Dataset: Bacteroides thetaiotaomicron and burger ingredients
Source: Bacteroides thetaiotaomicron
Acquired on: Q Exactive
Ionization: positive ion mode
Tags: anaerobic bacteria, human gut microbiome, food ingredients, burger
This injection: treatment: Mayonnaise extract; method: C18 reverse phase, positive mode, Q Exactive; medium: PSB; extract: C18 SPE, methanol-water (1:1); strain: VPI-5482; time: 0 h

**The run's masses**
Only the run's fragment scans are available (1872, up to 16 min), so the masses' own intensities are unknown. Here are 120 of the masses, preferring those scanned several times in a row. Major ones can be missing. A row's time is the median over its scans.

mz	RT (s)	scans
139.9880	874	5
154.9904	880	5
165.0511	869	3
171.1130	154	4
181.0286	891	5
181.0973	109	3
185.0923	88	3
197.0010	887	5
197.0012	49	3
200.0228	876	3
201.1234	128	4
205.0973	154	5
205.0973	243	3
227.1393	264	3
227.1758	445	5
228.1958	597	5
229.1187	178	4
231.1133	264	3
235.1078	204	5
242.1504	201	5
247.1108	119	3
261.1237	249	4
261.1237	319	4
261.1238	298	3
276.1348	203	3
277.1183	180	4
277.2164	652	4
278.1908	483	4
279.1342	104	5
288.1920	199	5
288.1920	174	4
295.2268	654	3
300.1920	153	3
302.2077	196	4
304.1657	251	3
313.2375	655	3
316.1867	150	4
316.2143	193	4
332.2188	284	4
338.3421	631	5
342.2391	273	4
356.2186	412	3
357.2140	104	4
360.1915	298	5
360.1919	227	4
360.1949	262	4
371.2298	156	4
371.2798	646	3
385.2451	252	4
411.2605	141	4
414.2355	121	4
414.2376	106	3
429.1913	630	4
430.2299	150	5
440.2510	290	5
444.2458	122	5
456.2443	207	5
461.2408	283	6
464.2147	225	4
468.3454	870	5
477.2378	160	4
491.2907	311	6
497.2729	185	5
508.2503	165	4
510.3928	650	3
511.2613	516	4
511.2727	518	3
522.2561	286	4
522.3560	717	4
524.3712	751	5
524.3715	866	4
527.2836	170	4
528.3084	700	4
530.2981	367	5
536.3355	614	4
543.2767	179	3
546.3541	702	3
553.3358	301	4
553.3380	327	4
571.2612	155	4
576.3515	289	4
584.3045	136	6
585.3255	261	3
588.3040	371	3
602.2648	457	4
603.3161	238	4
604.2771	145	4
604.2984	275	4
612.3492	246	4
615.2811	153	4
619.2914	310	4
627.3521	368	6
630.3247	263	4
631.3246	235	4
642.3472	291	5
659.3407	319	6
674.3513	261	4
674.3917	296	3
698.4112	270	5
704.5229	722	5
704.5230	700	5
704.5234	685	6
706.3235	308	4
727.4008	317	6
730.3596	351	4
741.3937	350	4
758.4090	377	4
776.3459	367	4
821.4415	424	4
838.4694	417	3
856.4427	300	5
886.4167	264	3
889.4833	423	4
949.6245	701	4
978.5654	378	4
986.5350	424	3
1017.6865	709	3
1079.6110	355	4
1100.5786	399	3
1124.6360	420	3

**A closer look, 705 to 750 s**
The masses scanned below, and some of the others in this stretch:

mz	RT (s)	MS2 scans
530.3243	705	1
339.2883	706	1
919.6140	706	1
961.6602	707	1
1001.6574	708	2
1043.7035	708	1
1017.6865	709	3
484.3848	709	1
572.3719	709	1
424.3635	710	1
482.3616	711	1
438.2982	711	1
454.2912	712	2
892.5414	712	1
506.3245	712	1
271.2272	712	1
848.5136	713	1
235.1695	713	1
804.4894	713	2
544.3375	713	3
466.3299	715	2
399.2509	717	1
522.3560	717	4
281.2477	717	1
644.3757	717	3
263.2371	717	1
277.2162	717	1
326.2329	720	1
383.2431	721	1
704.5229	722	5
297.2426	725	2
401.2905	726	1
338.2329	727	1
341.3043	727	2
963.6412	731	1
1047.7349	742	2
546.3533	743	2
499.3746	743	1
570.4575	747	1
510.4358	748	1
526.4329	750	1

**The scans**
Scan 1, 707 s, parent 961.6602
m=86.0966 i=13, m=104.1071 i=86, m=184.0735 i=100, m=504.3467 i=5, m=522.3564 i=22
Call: Small ions: 104.1071 C5H14NO+, 86.0966 C5H12N+. Often a marker: 104.1071 (choline); isomers are possible.

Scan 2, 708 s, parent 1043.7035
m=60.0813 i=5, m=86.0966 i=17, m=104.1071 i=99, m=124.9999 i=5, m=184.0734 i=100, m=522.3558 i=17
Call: Ion formula C52H105N2O14P2+; adduct and structure open. Estimated probability 0.99. Likely class: Glycerophospholipids.
Assigned peaks:
- 60.0813 C3H10N+
- 86.0966 C5H12N+
- 104.1071 C5H14NO+
- 124.9999 C2H6O4P+
- 184.0734 C5H15NO4P+

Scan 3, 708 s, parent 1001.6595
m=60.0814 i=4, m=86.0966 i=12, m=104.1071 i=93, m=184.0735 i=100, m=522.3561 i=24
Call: Small ions: 104.1071 C5H14NO+, 86.0966 C5H12N+. Often a marker: 104.1071 (choline); isomers are possible.

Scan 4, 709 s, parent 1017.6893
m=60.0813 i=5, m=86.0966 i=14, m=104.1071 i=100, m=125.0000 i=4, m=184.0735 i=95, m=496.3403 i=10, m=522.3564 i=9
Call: Small ions: 104.1071 C5H14NO+, 86.0966 C5H12N+. Often a marker: 104.1071 (choline); isomers are possible.

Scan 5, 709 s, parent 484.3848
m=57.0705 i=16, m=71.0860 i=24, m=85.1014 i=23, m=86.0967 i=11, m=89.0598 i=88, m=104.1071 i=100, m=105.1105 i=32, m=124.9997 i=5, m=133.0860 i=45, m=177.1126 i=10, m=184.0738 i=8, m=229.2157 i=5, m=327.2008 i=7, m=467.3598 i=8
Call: Ion formula C24H54NO8+; adduct and structure open. Estimated probability 0.96. Likely class: Organooxygen compounds.
Assigned peaks:
- 57.0705 C4H9+
- 71.0860 C5H11+
- 85.1014 C6H13+
- 89.0598 C4H9O2+
- 133.0860 C6H13O3+
- 177.1126 C8H17O4+
- 229.2157 C14H29O2+
- 327.2008 C14H31O8+
- 467.3598 C24H51O8+

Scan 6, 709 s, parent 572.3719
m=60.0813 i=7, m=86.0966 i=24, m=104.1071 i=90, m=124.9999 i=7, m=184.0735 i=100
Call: Lipid: LPC 22:4 (C30H54NO7P, [M+H]+).
Assigned peaks:
- 60.0813 C3H10N+
- 86.0966 C5H12N+
- 104.1071 C5H14NO+
- 124.9999 C2H6O4P+
- 184.0735 C5H15NO4P+

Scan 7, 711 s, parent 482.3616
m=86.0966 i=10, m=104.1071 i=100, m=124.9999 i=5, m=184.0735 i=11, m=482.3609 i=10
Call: Lipid LPC O-16:0 (C24H52NO6P, [M+H]+), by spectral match.
Assigned peaks:
- 86.0966 C5H12N+
- 104.1071 C5H14NO+
- 124.9999 C2H6O4P+
- 184.0735 C5H15NO4P+
- 482.3609 C24H53NO6P+ precursor

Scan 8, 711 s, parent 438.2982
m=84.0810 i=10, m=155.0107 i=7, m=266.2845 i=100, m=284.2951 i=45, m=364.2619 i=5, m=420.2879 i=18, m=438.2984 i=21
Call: LPE O-16:1, C21H44NO6P, [M+H]+ (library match).
Assigned peaks:
- 84.0810 C5H10N+
- 155.0107 C3H8O5P+
- 266.2845 C18H36N+
- 284.2951 C18H38NO+
- 364.2619 C18H39NO4P+
- 420.2879 C21H43NO5P+
- 438.2984 C21H45NO6P+ precursor

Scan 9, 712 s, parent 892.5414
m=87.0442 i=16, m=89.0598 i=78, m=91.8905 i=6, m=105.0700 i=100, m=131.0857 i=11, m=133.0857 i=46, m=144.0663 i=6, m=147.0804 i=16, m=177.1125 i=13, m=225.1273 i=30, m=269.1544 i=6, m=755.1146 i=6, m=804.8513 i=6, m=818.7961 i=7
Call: Likely formula C48H74O14 ([M+NH4]+, ion C48H78NO14+). Estimated probability 0.93. Likely class: Benzene and substituted derivatives.
Assigned peaks:
- 87.0442 C4H7O2+
- 105.0700 C8H9+
- 131.0857 C10H11+
- 147.0804 C10H11O+
- 225.1273 C16H17O+
- 269.1544 C18H21O2+

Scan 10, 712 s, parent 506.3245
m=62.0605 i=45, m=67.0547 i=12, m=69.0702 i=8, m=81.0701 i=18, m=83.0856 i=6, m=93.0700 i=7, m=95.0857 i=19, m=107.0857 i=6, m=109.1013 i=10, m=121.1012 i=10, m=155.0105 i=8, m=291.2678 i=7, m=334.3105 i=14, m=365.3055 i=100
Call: lysophosphatidylethanolamine; LPE 20:2; C25H48NO7P; [M+H]+. Double-bond position and branching are not determined.
Assigned peaks:
- 62.0605 C2H8NO+
- 67.0547 C5H7+
- 69.0702 C5H9+
- 81.0701 C6H9+
- 83.0856 C6H11+
- 93.0700 C7H9+
- 95.0857 C7H11+
- 107.0857 C8H11+
- 109.1013 C8H13+
- 121.1012 C9H13+
- 155.0105 C3H8O5P+
- 291.2678 C20H35O+
- 334.3105 C22H40NO+
- 365.3055 C23H41O3+

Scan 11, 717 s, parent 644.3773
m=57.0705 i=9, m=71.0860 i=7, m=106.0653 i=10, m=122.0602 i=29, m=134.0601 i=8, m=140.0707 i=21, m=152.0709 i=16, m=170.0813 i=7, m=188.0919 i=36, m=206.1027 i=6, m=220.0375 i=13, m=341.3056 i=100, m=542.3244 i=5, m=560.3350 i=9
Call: Likely formula C29H58NO12P ([M+H]+, ion C29H59NO12P+). Estimated probability 0.93. Likely class: Glycerophospholipids.
Structure candidates for C29H58NO12P [M+H]+, most likely first:
- 19% CCCCCCCCCCCCCCCCCC(=O)OCC(O)COP(=O)(O)OCCNCC1(O)OCC(O)C(O)C1O
- 15% CCCCCCCCCCCCCCCCCC(=O)OC(CO)COP(=O)(O)OCCNCC1(O)OCC(O)C(O)C1O
- 66% other
Assigned peaks:
- 57.0705 C4H9+
- 71.0860 C5H11+
- 106.0653 C7H8N+
- 122.0602 C7H8NO+
- 134.0601 C8H8NO+
- 140.0707 C7H10NO2+
- 152.0709 C8H10NO2+
- 170.0813 C8H12NO3+
- 188.0919 C8H14NO4+
- 206.1027 C8H16NO5+
- 220.0375 C7H11NO5P+
- 341.3056 C21H41O3+
- 542.3244 C28H49NO7P+
- 560.3350 C28H51NO8P+

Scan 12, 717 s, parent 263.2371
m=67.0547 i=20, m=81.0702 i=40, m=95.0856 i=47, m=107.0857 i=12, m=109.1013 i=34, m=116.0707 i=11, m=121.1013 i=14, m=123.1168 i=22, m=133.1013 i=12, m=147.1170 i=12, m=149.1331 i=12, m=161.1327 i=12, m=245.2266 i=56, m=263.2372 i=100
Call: Ion formula C18H31O+; adduct and structure open. Estimated probability 1.00. Likely class: Fatty Acyls.
Assigned peaks:
- 67.0547 C5H7+
- 81.0702 C6H9+
- 95.0856 C7H11+
- 107.0857 C8H11+
- 109.1013 C8H13+
- 121.1013 C9H13+
- 123.1168 C9H15+
- 133.1013 C10H13+
- 147.1170 C11H15+
- 149.1331 C11H17+
- 161.1327 C12H17+
- 245.2266 C18H29+
- 263.2372 C18H31O+ precursor

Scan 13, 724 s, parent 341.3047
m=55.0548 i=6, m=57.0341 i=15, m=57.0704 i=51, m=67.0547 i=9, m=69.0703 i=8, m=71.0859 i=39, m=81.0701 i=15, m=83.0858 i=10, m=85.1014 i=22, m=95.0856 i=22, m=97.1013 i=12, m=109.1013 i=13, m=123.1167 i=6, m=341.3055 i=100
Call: Ion formula C21H41O3+; adduct and structure open. Estimated probability 1.00. Likely class: Glycerolipids.
Assigned peaks:
- 55.0548 C4H7+
- 57.0341 C3H5O+
- 57.0704 C4H9+
- 67.0547 C5H7+
- 69.0703 C5H9+
- 71.0859 C5H11+
- 81.0701 C6H9+
- 83.0858 C6H11+
- 85.1014 C6H13+
- 95.0856 C7H11+
- 97.1013 C7H13+
- 109.1013 C8H13+
- 123.1167 C9H15+
- 341.3055 C21H41O3+ precursor

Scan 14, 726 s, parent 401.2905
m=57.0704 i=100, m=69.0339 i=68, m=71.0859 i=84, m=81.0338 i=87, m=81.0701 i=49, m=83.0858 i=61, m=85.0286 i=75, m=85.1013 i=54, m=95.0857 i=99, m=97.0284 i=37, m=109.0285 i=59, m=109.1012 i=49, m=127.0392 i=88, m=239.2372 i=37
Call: Ion formula C22H41O6+; adduct and structure open. Estimated probability 1.00.
Assigned peaks:
- 57.0704 C4H9+
- 69.0339 C4H5O+
- 71.0859 C5H11+
- 81.0338 C5H5O+
- 81.0701 C6H9+
- 83.0858 C6H11+
- 85.0286 C4H5O2+
- 85.1013 C6H13+
- 95.0857 C7H11+
- 97.0284 C5H5O2+
- 109.0285 C6H5O2+
- 109.1012 C8H13+
- 127.0392 C6H7O3+
- 239.2372 C16H31O+

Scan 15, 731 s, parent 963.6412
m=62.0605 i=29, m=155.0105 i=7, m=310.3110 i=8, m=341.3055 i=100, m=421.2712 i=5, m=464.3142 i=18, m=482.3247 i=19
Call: Ion formula C46H97N2O14P2+; adduct and structure open. Estimated probability 0.96. Likely class: Glycerophospholipids.
Assigned peaks:
- 62.0605 C2H8NO+
- 155.0105 C3H8O5P+
- 310.3110 C20H40NO+
- 341.3055 C21H41O3+
- 464.3142 C23H47NO6P+
- 482.3247 C23H49NO7P+

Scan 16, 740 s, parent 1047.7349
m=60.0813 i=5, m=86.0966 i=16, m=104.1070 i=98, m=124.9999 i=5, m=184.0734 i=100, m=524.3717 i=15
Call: Ion formula C52H109N2O14P2+; adduct and structure open. Estimated probability 0.99. Likely class: Glycerophospholipids.
Assigned peaks:
- 60.0813 C3H10N+
- 86.0966 C5H12N+
- 104.1070 C5H14NO+
- 124.9999 C2H6O4P+
- 184.0734 C5H15NO4P+

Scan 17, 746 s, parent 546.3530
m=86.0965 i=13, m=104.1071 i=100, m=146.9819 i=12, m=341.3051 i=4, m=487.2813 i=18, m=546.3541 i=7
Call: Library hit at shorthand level: LPC 18:0 | C26H54NO7P | [M+Na]+. The spectrum gives chain length, not branching or attachment site.
Assigned peaks:
- 86.0965 C5H12N+
- 104.1071 C5H14NO+
- 146.9819 C2H5NaO4P+
- 341.3051 C21H41O3+
- 487.2813 C23H45NaO7P+
- 546.3541 C26H54NNaO7P+ precursor

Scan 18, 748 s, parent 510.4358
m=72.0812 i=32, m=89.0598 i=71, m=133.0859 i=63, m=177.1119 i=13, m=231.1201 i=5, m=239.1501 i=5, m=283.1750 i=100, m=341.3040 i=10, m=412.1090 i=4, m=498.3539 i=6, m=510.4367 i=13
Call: Ion formula C27H60NO7+; adduct and structure open. Estimated probability 0.98.
Assigned peaks:
- 239.1501 C10H23O6+
- 283.1750 C12H27O7+
- 510.4367 C27H60NO7+ precursor

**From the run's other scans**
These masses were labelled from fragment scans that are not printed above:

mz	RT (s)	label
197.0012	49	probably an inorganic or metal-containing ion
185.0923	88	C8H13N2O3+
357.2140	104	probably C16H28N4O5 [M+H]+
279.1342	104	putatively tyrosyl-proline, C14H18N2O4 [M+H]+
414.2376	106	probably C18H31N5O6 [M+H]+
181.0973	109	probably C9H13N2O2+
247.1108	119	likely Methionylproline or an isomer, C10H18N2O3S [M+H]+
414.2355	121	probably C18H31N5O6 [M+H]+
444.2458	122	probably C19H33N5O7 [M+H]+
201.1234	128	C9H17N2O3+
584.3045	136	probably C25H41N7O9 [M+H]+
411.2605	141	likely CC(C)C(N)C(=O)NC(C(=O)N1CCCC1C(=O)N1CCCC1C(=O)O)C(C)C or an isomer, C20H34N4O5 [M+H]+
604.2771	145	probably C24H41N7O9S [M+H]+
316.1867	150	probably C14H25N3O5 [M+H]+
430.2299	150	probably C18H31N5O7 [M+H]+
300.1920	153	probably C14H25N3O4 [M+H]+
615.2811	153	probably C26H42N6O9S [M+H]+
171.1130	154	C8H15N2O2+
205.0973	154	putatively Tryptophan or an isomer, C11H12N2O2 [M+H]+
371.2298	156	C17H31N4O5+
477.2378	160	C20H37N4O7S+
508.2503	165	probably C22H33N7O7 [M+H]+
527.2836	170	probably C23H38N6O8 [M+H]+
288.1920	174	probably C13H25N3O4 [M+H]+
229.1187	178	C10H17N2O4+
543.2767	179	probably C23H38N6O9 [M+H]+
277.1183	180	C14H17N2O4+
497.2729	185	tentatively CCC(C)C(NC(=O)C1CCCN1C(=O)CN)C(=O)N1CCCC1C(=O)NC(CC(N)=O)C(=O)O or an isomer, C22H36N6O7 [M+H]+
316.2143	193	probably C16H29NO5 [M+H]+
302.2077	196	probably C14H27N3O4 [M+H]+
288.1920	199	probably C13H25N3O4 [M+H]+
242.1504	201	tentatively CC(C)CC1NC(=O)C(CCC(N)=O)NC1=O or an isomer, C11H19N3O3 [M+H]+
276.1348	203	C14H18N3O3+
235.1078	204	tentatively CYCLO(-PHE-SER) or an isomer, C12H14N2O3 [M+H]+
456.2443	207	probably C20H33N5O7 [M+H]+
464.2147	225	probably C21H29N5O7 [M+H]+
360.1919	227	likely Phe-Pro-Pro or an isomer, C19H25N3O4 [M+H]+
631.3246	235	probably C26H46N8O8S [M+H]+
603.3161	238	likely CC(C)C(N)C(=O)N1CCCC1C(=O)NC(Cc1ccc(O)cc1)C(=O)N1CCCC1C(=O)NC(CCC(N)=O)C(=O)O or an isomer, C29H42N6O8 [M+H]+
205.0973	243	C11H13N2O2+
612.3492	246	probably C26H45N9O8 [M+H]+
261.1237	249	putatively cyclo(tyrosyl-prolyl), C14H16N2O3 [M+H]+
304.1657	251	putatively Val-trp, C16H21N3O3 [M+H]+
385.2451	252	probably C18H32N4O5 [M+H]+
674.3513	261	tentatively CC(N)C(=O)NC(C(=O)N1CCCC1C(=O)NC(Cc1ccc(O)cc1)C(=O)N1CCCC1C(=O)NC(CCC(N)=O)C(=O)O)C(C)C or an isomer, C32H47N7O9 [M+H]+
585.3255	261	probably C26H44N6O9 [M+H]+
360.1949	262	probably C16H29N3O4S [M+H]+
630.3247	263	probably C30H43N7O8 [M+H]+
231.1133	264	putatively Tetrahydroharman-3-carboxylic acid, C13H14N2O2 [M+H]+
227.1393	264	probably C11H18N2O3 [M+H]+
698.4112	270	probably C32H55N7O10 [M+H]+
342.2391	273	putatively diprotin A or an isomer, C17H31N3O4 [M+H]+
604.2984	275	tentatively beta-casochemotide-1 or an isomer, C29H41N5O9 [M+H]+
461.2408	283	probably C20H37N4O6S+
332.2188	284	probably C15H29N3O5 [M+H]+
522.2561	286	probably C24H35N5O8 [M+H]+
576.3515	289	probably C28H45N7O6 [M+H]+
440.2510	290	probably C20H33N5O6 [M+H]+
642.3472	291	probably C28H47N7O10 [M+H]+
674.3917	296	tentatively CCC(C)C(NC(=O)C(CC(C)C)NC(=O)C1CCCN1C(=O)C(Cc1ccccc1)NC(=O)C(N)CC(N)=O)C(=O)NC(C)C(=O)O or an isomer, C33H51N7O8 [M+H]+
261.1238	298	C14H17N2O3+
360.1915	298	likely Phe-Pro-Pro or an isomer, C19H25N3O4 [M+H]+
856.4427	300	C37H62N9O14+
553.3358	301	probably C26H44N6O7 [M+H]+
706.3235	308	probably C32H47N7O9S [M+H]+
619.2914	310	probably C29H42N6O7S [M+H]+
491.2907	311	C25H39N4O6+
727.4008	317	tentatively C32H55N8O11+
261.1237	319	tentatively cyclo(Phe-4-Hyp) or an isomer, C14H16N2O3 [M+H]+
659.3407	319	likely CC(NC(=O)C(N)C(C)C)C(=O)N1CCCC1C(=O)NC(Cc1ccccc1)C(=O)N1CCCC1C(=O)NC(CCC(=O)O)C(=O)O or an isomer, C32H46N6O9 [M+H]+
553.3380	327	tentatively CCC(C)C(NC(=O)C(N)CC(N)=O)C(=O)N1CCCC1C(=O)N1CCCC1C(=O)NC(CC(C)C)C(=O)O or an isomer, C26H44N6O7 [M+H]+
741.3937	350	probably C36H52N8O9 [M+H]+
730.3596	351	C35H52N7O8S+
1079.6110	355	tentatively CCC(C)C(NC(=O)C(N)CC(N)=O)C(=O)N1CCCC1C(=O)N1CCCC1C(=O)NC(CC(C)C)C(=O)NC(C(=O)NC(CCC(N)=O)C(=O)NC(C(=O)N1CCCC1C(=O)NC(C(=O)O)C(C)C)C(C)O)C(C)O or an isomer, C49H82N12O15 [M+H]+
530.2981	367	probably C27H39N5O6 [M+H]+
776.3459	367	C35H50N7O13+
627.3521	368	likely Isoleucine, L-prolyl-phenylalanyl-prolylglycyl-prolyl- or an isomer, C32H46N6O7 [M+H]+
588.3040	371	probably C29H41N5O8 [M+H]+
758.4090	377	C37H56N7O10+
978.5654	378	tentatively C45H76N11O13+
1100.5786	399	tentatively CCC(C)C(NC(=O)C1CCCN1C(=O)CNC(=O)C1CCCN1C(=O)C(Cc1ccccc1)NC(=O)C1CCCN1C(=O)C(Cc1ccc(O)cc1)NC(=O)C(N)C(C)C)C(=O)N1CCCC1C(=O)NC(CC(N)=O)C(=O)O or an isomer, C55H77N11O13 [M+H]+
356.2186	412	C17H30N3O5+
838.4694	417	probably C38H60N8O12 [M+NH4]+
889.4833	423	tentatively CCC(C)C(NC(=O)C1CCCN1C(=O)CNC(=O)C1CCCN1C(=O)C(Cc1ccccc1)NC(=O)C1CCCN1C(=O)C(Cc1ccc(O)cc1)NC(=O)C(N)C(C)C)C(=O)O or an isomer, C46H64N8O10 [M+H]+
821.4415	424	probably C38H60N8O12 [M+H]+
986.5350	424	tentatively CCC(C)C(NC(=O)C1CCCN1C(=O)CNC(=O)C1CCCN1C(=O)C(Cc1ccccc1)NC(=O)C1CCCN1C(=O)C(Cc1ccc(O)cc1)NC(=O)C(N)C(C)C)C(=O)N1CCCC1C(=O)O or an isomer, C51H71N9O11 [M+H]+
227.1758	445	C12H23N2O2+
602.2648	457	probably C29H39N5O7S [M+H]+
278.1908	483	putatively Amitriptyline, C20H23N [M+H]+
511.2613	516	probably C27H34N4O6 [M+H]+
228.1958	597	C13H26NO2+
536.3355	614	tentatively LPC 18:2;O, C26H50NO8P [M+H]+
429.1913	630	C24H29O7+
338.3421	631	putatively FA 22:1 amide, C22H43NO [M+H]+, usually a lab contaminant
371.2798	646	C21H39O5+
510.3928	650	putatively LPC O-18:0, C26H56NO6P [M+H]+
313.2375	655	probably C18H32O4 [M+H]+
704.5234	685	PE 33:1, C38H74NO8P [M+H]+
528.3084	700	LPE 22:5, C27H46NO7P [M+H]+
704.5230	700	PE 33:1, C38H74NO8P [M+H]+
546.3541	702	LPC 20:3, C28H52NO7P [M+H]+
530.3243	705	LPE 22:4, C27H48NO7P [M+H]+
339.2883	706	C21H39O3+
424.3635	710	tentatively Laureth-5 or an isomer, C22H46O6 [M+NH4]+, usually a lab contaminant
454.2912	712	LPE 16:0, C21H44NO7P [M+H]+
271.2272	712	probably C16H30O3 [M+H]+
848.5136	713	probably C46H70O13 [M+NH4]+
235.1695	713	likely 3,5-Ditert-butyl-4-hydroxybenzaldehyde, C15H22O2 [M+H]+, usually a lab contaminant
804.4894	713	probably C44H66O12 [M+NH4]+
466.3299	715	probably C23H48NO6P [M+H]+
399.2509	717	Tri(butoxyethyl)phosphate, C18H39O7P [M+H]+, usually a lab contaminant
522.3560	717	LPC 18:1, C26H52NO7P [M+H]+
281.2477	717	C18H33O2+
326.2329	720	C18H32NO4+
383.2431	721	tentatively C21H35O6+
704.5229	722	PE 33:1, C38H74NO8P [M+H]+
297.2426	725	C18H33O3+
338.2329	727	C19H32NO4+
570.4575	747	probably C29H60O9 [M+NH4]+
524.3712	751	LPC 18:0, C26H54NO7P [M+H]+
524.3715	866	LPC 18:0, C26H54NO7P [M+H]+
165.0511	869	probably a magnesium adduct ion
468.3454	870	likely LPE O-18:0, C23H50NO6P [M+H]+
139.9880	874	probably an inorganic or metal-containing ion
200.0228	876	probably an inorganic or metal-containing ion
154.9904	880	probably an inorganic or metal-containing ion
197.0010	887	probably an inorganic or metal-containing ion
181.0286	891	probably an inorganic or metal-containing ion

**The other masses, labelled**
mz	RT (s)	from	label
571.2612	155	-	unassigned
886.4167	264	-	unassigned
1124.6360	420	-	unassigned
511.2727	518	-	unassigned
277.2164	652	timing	probably [M+H-2H2O]+ of the molecule that gives 313.2375 (C18H32O4)
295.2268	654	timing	probably [M+H-H2O]+ of the molecule that gives 313.2375 (C18H32O4)
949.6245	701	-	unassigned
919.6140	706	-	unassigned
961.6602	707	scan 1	unassigned
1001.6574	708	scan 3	unassigned
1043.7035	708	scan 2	C52H105N2O14P2+
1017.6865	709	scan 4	unassigned
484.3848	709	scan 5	C24H54NO8+
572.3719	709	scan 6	LPC 22:4, C30H54NO7P [M+H]+
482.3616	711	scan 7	putatively LPC O-16:0, C24H52NO6P [M+H]+
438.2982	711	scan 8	putatively LPE O-16:1, C21H44NO6P [M+H]+
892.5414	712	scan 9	probably C48H74O14 [M+NH4]+
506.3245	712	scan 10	LPE 20:2, C25H48NO7P [M+H]+
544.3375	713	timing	probably [M+Na]+ of the molecule that gives 522.3560 (LPC 18:1)
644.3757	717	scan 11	probably C29H58NO12P [M+H]+
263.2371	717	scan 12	C18H31O+
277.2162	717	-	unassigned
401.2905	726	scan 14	C22H41O6+
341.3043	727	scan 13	C21H41O3+
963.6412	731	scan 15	C46H97N2O14P2+
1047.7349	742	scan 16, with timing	probably [2M+H]+ of the molecule that gives 546.3533 (putatively LPC 18:0)
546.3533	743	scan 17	putatively LPC 18:0, C26H54NO7P [M+Na]+
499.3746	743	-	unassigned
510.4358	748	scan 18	C27H60NO7+
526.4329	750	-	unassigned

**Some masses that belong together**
- At 655 s, 3 masses probably come from one molecule, C18H32O4: 313.2375 [M+H]+, 295.2268 [M+H-H2O]+ and 277.2164 [M+H-2H2O]+.
- At 717 s, 2 masses probably come from one molecule, LPC 18:1 (C26H52NO7P): 522.3560 [M+H]+ and 544.3375 [M+Na]+.
- At 743 s, 2 masses probably come from one molecule, putatively LPC 18:0 (C26H54NO7P): 546.3533 [M+Na]+ and 1047.7349 [2M+H]+.